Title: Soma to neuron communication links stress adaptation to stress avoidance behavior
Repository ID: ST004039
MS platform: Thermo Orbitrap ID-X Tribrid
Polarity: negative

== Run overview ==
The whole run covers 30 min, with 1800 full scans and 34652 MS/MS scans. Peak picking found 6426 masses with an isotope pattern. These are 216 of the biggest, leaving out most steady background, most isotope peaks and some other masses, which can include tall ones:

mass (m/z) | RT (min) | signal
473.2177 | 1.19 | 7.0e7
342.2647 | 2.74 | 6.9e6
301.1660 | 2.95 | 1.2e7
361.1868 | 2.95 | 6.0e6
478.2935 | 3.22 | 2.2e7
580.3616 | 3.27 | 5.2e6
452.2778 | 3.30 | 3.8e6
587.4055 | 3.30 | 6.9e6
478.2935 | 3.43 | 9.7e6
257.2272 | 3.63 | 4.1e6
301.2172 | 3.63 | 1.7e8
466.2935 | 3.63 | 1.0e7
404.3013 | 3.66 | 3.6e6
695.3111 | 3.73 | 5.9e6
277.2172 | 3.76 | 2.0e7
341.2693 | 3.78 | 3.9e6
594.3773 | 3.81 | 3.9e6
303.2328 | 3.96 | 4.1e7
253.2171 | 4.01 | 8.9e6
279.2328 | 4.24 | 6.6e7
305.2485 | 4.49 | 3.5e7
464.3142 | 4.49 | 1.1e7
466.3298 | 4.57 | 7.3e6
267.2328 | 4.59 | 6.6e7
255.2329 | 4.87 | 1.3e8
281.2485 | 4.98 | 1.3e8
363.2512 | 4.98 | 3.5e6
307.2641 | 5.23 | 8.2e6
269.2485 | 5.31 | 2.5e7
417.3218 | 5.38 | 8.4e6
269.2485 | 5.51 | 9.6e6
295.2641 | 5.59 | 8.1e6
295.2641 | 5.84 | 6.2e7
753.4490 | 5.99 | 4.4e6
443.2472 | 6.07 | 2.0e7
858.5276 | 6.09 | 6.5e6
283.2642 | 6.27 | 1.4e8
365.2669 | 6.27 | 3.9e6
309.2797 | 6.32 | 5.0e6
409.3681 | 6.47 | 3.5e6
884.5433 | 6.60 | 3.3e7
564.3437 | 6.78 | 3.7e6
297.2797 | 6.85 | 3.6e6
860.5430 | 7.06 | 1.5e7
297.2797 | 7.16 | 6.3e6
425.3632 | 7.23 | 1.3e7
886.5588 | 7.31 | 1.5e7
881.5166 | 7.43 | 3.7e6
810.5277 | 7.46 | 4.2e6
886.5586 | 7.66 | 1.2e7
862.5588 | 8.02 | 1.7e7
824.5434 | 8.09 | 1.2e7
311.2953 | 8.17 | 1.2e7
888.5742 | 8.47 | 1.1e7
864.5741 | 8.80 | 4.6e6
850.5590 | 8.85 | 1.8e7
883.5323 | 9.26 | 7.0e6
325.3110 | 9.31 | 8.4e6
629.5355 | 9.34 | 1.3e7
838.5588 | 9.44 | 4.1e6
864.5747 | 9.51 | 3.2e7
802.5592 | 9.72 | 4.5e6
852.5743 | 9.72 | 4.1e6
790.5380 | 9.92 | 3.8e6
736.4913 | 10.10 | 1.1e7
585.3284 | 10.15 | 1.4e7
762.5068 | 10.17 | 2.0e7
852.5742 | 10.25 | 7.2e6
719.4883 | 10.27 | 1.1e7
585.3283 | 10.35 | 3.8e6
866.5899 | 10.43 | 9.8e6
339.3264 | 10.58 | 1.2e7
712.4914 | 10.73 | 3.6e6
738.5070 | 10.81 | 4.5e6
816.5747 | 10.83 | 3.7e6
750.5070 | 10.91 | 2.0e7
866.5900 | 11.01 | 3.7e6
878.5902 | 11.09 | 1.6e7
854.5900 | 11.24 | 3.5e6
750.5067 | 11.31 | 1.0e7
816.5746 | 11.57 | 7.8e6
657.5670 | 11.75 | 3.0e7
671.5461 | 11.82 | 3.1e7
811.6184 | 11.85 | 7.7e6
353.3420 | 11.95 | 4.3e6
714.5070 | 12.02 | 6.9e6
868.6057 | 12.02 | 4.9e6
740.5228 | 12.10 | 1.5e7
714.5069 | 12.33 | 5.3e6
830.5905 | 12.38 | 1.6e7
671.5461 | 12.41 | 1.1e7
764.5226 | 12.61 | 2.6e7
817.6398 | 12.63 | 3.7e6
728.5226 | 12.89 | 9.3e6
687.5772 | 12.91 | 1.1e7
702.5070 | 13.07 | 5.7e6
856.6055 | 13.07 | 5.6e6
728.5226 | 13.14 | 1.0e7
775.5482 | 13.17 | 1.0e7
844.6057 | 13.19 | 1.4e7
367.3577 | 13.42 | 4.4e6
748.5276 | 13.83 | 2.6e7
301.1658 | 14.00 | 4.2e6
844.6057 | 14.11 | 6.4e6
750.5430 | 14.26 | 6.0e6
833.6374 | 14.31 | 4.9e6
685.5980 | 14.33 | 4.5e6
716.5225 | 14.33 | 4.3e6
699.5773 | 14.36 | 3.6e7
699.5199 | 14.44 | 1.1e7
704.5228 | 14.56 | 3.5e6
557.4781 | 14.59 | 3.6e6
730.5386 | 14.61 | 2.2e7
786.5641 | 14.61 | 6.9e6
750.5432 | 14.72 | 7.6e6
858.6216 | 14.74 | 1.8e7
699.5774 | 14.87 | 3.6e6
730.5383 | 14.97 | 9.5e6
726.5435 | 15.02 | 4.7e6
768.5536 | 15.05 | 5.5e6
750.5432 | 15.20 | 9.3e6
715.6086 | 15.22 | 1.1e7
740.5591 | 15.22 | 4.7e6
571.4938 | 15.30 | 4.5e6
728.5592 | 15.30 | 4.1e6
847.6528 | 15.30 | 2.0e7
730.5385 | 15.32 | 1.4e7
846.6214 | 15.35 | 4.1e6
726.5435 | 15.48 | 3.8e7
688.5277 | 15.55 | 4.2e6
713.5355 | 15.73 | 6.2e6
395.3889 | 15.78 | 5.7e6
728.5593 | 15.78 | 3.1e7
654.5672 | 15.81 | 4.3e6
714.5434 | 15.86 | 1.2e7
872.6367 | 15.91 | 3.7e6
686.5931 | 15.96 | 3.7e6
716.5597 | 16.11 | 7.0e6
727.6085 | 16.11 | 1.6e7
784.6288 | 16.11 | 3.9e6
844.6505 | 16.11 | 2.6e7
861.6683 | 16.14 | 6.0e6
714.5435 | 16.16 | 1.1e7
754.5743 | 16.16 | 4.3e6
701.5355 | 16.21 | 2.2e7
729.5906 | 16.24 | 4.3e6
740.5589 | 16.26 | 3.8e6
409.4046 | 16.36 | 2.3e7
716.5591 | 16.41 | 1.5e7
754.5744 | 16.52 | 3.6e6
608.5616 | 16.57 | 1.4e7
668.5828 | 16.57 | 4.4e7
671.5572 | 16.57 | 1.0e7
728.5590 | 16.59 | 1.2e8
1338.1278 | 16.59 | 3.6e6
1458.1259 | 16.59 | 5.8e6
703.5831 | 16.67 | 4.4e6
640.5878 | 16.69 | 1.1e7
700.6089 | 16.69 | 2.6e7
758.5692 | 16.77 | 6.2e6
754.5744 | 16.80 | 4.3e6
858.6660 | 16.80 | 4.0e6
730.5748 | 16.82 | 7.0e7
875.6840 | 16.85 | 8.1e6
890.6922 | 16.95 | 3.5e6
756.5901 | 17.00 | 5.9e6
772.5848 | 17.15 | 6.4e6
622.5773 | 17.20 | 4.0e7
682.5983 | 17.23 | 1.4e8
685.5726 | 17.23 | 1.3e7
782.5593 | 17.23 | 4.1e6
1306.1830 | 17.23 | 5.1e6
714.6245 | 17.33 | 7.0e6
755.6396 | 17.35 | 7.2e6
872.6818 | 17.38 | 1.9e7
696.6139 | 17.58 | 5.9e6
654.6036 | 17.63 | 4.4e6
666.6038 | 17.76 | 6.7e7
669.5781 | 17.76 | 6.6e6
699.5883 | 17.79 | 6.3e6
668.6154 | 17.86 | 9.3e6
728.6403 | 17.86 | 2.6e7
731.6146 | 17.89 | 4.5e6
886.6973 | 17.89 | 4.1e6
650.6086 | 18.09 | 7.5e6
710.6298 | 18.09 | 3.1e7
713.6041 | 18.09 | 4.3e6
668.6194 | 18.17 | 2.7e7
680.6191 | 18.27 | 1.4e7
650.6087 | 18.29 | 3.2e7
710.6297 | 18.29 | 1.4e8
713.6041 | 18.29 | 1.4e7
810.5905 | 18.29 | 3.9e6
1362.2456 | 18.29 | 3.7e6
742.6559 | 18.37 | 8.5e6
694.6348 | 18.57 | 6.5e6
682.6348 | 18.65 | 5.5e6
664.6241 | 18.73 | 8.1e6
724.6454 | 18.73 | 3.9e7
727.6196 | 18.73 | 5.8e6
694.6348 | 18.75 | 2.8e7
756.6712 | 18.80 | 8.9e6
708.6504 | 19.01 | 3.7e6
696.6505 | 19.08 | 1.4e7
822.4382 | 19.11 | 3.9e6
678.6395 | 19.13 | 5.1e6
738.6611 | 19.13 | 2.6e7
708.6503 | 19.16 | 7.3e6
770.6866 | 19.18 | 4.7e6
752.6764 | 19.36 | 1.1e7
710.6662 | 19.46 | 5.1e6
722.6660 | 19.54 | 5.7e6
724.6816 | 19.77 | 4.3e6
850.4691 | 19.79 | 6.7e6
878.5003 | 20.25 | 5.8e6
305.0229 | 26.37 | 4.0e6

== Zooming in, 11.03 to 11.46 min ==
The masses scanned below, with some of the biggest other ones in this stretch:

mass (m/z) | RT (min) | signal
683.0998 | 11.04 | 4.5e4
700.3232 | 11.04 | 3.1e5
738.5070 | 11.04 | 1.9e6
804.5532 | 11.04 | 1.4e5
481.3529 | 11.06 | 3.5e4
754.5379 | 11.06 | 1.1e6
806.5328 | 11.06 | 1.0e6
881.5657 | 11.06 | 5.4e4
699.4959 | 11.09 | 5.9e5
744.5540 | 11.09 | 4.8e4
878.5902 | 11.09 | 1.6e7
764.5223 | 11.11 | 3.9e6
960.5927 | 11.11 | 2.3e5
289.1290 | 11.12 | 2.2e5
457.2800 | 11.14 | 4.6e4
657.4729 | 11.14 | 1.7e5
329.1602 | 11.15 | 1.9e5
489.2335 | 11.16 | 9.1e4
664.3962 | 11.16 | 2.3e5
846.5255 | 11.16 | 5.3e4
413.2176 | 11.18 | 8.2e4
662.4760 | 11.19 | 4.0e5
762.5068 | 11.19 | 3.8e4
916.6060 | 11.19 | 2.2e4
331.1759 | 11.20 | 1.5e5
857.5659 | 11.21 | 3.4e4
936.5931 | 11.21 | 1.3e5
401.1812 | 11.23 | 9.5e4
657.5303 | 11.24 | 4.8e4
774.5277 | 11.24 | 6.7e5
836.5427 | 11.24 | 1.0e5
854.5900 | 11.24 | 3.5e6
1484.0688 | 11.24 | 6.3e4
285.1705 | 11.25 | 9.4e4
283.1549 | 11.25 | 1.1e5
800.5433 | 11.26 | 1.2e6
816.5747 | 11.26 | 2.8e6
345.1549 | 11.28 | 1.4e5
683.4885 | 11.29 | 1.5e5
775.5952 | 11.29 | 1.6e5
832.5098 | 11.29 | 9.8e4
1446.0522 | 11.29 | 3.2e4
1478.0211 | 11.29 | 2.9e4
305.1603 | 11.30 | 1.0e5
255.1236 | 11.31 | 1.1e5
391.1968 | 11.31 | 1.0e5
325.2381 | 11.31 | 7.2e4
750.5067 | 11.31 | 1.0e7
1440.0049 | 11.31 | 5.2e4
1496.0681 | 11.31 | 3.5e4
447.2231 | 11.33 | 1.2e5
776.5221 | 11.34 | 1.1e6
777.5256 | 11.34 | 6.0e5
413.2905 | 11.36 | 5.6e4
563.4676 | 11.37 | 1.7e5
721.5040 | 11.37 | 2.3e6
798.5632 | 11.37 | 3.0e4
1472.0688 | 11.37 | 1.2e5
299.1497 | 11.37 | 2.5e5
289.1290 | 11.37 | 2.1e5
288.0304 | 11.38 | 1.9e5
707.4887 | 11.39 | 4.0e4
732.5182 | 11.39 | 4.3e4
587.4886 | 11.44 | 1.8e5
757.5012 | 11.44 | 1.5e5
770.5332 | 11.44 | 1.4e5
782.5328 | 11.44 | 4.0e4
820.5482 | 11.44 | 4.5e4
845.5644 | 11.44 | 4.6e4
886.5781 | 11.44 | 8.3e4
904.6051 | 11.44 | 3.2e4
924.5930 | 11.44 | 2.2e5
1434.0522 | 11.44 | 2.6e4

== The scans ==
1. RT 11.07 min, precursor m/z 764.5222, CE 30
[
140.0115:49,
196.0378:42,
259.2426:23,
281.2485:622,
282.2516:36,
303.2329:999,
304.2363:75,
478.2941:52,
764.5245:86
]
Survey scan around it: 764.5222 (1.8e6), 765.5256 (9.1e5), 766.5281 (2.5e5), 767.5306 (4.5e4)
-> phosphatidylethanolamine; PE 18:1_20:4; C43H76NO8P; [M-H]-.
Fragment ions:
764.5245 C43H75NO8P- (precursor)
478.2941 C23H45NO7P-
303.2329 C20H31O2-
281.2485 C18H33O2-
196.0378 C5H11NO5P-
140.0115 C2H7NO4P-

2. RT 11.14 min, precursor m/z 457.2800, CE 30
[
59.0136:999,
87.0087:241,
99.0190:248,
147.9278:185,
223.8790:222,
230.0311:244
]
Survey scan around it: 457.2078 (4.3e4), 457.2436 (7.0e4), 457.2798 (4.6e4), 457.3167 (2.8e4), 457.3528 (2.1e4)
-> No confident formula. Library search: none. The spectrum may be mixed.

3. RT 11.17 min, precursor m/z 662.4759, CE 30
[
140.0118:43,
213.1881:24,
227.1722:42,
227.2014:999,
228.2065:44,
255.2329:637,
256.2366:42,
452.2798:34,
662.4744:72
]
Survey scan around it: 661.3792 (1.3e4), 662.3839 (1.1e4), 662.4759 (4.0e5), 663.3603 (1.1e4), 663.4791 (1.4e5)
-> PE 14:0_16:0, C35H70NO8P, [M-H]-; phosphatidylethanolamine by its class-specific fragments.
Fragment ions:
662.4744 C35H69NO8P- (precursor)
255.2329 C16H31O2-
227.2014 C14H27O2-
140.0118 C2H7NO4P-

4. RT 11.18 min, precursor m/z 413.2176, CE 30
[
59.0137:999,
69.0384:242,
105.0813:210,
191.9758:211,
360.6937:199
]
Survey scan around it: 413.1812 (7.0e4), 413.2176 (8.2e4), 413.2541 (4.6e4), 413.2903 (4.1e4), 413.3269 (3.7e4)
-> Tentative composition C21H33O8-. (p = 0.85) The spectrum may be mixed.
Fragment ions:
59.0137 C2H3O2-

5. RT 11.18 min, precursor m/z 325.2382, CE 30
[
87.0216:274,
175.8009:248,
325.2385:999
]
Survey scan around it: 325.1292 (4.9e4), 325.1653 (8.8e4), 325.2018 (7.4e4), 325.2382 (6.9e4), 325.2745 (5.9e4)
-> The ion is C19H33O4-. A better scan would help confirm this. The spectrum may be mixed.

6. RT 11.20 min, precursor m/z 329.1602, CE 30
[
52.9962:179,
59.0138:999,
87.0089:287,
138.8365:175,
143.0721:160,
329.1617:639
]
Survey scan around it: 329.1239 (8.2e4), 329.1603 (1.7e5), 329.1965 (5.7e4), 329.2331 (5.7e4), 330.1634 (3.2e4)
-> Tentative composition C16H25O7-. (p = 0.72) The spectrum may be mixed.
Fragment ions:
329.1617 C16H25O7- (precursor)
143.0721 C7H11O3-
87.0089 C3H3O3-
59.0138 C2H3O2-

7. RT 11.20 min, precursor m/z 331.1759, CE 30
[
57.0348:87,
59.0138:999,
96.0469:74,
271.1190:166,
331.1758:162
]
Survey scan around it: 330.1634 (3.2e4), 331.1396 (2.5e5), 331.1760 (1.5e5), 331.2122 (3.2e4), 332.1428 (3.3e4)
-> Tentative composition C16H27O7-. (p = 0.62) The spectrum may be mixed.
Fragment ions:
331.1758 C16H27O7- (precursor)
271.1190 C13H19O6- loss of C3H8O
59.0138 C2H3O2-
57.0348 C3H5O-

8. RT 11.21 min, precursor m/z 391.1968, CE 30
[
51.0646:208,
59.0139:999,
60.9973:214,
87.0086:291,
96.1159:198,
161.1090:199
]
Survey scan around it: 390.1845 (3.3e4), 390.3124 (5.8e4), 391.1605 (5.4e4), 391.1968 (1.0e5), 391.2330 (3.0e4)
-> Tentative composition C18H31O9-. (p = 0.76).
Fragment ions:
87.0086 C3H3O3-
59.0139 C2H3O2-

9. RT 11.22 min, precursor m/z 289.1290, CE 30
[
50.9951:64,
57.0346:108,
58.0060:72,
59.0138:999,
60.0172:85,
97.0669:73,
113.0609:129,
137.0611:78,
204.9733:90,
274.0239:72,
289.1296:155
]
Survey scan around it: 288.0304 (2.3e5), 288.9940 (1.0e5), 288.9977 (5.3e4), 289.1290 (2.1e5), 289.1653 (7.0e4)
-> Tentative composition C13H21O7-. (p = 0.77) The spectrum may be mixed.
Fragment ions:
289.1296 C13H21O7- (precursor)
137.0611 C8H9O2-
113.0609 C6H9O2-
59.0138 C2H3O2-
57.0346 C3H5O-

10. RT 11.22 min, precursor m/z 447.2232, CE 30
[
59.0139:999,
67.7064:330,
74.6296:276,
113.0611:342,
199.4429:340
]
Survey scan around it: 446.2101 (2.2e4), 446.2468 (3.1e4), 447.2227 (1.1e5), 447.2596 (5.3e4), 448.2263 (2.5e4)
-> The ion is C21H35O10-. (p = 0.99).
Fragment ions:
113.0611 C6H9O2-
59.0139 C2H3O2-

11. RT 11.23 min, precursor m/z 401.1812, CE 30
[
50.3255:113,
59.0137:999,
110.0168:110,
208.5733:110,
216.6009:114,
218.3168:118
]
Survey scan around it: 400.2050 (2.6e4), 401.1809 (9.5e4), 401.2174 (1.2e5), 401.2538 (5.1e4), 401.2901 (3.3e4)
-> Tentative composition C19H29O9-. A better scan would help confirm this. (p = 0.87) The spectrum may be mixed.
Fragment ions:
59.0137 C2H3O2-

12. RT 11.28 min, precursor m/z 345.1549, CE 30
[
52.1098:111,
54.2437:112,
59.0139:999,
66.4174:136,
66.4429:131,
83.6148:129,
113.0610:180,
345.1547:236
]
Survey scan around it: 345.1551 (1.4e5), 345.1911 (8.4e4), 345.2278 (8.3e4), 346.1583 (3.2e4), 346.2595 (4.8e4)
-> The ion is C16H25O8-. A better scan would help confirm this. (p = 0.95) The spectrum may be mixed.
Fragment ions:
345.1547 C16H25O8- (precursor)
113.0610 C6H9O2-
59.0139 C2H3O2-

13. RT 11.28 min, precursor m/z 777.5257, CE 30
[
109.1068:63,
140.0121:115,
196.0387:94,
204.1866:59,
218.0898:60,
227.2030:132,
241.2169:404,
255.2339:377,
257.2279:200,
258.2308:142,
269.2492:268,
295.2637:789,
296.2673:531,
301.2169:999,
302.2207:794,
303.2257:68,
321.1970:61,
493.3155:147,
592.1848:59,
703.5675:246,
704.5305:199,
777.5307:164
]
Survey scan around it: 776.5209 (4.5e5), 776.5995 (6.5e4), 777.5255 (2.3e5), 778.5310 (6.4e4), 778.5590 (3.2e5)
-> Tentative composition C44H75NO8P-.

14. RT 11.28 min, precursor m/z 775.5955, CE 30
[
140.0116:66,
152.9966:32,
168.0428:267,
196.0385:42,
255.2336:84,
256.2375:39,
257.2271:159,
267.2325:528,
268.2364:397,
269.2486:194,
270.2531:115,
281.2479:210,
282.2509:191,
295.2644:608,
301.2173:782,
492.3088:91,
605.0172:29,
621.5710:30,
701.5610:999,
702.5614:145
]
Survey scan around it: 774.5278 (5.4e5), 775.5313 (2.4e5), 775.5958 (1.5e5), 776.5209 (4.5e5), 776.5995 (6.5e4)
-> [M+CH3COO]- of SM 35:1;O2, C40H81N2O6P. (p = 0.95).
Fragment ions:
701.5610 C39H78N2O6P- loss of C3H6O2
492.3088 C24H47NO7P-
301.2173 C20H29O2-
295.2644 C19H35O2-
281.2479 C18H33O2-
269.2486 C17H33O2-
267.2325 C17H31O2-
257.2271 C19H29-
255.2336 C16H31O2-
196.0385 C5H11NO5P-
168.0428 C4H11NO4P-
140.0116 C2H7NO4P-

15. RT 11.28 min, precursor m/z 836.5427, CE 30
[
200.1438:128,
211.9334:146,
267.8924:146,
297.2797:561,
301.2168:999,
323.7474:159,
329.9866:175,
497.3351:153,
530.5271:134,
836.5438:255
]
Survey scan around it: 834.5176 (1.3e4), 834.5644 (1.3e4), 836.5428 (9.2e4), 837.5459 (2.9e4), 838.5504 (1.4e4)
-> Tentative composition C46H79NO10P-. (p = 0.55).
Fragment ions:
836.5438 C46H79NO10P- (precursor)
497.3351 C27H47NO7-•
301.2168 C20H29O2-
297.2797 C19H37O2-
200.1438 C14H18N-

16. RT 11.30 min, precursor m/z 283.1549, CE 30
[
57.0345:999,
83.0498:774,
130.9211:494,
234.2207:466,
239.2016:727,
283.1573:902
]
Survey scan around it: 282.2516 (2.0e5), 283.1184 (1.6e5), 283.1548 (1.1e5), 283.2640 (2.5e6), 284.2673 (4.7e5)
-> Tentative composition C15H23O5-. (p = 0.89) The spectrum may be mixed.
Fragment ions:
283.1573 C15H23O5- (precursor)
83.0498 C5H7O-
57.0345 C3H5O-

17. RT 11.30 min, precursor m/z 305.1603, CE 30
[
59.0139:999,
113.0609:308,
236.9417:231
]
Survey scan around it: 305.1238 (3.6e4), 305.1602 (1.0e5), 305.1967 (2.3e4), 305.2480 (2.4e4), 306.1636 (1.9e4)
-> Tentative composition C14H25O7-. (p = 0.64).
Fragment ions:
113.0609 C6H9O2-
59.0139 C2H3O2-

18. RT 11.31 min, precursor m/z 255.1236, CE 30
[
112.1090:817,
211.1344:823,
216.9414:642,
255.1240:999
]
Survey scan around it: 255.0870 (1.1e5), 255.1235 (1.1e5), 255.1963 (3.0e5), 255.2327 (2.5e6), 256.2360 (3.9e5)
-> The ion is C13H19O5-. A better scan would help confirm this. The spectrum may be mixed.

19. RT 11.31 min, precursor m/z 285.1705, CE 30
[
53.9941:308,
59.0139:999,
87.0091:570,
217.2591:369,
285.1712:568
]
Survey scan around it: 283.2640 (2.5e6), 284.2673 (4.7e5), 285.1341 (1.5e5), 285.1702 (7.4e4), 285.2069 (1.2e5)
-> Tentative composition C15H25O5-. (p = 0.87) The spectrum may be mixed.
Fragment ions:
285.1712 C15H25O5- (precursor)
87.0091 C3H3O3-
59.0139 C2H3O2-

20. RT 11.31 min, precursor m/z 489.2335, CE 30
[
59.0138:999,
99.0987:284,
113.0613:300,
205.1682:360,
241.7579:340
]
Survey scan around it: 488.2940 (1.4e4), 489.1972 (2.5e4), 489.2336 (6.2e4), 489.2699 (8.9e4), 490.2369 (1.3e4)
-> Tentative composition C23H37O11-. A better scan would help confirm this. (p = 0.81) The spectrum may be mixed.
Fragment ions:
113.0613 C6H9O2-
59.0138 C2H3O2-

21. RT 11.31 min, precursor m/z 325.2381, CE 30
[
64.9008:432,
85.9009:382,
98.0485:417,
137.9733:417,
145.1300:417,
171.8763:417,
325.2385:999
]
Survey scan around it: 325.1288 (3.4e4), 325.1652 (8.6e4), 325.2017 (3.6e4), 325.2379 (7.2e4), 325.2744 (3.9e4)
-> Tentative composition C19H33O4-. A better scan would help confirm this. Much of the strong signal is not assigned to this ion. The spectrum may be mixed.

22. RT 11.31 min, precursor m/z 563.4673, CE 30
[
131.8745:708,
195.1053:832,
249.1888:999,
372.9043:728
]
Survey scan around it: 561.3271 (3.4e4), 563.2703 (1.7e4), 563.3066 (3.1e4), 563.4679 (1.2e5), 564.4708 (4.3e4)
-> Tentative composition C35H63O5-. A better scan would help confirm this. Much of the strong signal is not assigned to this ion.

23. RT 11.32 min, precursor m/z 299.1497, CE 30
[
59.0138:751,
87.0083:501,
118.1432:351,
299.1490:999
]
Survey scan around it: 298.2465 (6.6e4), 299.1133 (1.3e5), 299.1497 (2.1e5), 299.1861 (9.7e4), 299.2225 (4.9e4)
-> Tentative composition C15H23O6-. (p = 0.56) The spectrum may be mixed.
Fragment ions:
299.1490 C15H23O6- (precursor)
87.0083 C3H3O3-
59.0138 C2H3O2-

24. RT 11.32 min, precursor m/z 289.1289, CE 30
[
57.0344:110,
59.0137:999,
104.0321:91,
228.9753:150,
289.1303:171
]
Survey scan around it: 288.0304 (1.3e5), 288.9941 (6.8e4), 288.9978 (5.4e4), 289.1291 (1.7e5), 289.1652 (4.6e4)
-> Tentative composition C13H21O7-. (p = 0.76) The spectrum may be mixed.
Fragment ions:
289.1303 C13H21O7- (precursor)
59.0137 C2H3O2-
57.0344 C3H5O-

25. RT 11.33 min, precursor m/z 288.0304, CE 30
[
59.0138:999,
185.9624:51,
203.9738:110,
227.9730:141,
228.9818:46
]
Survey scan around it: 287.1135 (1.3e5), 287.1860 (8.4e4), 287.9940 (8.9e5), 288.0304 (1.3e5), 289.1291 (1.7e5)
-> Formula candidates: C11H12Cl2N3O2- 0.21. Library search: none. The spectrum may be mixed.

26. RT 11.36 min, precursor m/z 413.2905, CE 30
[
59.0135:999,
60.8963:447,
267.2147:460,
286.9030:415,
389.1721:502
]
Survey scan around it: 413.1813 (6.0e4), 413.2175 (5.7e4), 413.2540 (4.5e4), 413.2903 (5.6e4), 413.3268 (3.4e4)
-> Tentative composition C23H41O6-. Much of the strong signal is not assigned to this ion. The spectrum may be mixed.

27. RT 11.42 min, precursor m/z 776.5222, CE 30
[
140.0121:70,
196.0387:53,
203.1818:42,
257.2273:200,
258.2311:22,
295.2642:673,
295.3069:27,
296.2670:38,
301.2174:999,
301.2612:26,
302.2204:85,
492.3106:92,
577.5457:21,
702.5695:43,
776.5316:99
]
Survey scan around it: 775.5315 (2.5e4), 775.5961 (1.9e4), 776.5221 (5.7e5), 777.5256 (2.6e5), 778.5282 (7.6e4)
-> phosphatidylethanolamine; PE 19:1_20:5; C44H76NO8P; [M-H]-.
Fragment ions:
776.5316 C44H75NO8P- (precursor)
492.3106 C24H47NO7P-
301.2174 C20H29O2-
295.2642 C19H35O2-
257.2273 C19H29-
196.0387 C5H11NO5P-
140.0121 C2H7NO4P-

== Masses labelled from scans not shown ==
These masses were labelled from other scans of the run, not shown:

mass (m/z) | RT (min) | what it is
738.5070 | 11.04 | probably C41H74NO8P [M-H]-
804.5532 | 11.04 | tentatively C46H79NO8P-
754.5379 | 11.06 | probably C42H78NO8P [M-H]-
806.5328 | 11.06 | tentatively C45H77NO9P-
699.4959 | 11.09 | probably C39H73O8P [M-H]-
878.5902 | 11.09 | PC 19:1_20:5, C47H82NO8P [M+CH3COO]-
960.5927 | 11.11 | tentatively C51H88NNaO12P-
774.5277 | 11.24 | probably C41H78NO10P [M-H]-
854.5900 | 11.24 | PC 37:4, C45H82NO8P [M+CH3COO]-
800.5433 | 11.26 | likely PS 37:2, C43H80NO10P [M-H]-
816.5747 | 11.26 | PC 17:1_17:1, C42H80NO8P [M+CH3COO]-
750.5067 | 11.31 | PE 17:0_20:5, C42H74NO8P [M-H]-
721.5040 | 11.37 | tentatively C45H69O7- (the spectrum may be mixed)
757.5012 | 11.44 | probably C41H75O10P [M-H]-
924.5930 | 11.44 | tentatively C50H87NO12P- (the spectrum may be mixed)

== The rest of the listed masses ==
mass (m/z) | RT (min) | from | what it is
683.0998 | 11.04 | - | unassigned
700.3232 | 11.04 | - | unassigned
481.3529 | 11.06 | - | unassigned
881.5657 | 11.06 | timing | probably [M+NO3]- of the molecule that gives 878.5902 (PC 19:1_20:5)
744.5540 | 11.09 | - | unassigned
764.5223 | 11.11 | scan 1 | PE 18:1_20:4, C43H76NO8P [M-H]-
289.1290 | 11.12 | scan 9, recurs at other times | tentatively C13H21O7- (the spectrum may be mixed) (perhaps background, or a peak's tail)
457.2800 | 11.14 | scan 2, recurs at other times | unassigned (perhaps background, or a peak's tail)
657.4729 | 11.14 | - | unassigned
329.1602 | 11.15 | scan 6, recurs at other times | tentatively C16H25O7- (the spectrum may be mixed) (perhaps background, or a peak's tail)
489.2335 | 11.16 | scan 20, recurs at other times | tentatively C23H37O11- (the spectrum may be mixed) (perhaps background, or a peak's tail)
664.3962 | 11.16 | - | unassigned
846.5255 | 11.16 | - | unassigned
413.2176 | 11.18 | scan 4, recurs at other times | tentatively C21H33O8- (the spectrum may be mixed) (perhaps background, or a peak's tail)
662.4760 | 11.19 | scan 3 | PE 14:0_16:0, C35H70NO8P [M-H]-
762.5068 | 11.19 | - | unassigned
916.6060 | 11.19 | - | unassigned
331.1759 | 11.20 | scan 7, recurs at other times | tentatively C16H27O7- (the spectrum may be mixed) (perhaps background, or a peak's tail)
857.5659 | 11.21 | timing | probably [M+NO3]- of the molecule that gives 854.5900 (PC 37:4)
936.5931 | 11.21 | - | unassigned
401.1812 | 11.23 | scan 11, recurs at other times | tentatively C19H29O9- (the spectrum may be mixed) (perhaps background, or a peak's tail)
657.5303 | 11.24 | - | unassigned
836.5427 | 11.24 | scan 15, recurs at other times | tentatively C46H79NO10P- (perhaps background, or a peak's tail)
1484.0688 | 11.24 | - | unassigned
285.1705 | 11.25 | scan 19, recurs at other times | tentatively C15H25O5- (the spectrum may be mixed) (perhaps background, or a peak's tail)
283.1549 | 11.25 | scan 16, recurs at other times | tentatively C15H23O5- (the spectrum may be mixed) (perhaps background, or a peak's tail)
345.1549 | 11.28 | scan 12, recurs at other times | probably C16H25O8- (the spectrum may be mixed) (perhaps background, or a peak's tail)
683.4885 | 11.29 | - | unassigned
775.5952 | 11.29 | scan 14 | SM 35:1;O2, C40H81N2O6P [M+CH3COO]-
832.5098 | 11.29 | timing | probably [M-H+CH3COONa]- of the molecule that gives 750.5067 (PE 17:0_20:5)
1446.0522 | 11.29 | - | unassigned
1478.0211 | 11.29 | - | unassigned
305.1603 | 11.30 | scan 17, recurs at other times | tentatively C14H25O7- (perhaps background, or a peak's tail)
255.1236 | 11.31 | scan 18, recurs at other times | probably C13H19O5- (the spectrum may be mixed) (perhaps background, or a peak's tail)
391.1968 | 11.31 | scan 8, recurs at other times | tentatively C18H31O9- (perhaps background, or a peak's tail)
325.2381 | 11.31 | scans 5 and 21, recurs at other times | probably C19H33O4- (the spectrum may be mixed) (perhaps background, or a peak's tail)
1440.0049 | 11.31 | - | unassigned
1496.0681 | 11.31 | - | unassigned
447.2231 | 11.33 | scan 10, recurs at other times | C21H35O10- (perhaps background, or a peak's tail)
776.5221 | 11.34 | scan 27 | PE 19:1_20:5, C44H76NO8P [M-H]-
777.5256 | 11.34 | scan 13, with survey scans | probably an isotope peak of 776.5221
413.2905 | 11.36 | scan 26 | tentatively C23H41O6- (the spectrum may be mixed)
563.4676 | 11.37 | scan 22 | tentatively C35H63O5- (the spectrum may be mixed)
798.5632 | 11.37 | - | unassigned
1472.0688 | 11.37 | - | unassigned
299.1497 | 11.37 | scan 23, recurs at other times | tentatively C15H23O6- (the spectrum may be mixed) (perhaps background, or a peak's tail)
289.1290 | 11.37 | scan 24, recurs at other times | tentatively C13H21O7- (the spectrum may be mixed) (perhaps background, or a peak's tail)
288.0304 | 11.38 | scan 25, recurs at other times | unassigned (perhaps background, or a peak's tail)
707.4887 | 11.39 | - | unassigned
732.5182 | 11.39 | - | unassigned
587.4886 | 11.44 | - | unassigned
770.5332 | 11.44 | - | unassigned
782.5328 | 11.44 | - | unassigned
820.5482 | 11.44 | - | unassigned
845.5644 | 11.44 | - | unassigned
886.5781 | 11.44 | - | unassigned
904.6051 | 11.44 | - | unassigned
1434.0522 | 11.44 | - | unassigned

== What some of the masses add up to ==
- At 11.09 min, 2 masses probably come from one molecule, PC 19:1_20:5 (C47H82NO8P): 878.5902 [M+CH3COO]- and 881.5657 [M+NO3]-.
- At 11.24 min, 2 masses probably come from one molecule, PC 37:4 (C45H82NO8P): 854.5900 [M+CH3COO]- and 857.5659 [M+NO3]-.
- At 11.31 min, 2 masses probably come from one molecule, PE 17:0_20:5 (C42H74NO8P): 750.5067 [M-H]- and 832.5098 [M-H+CH3COONa]-.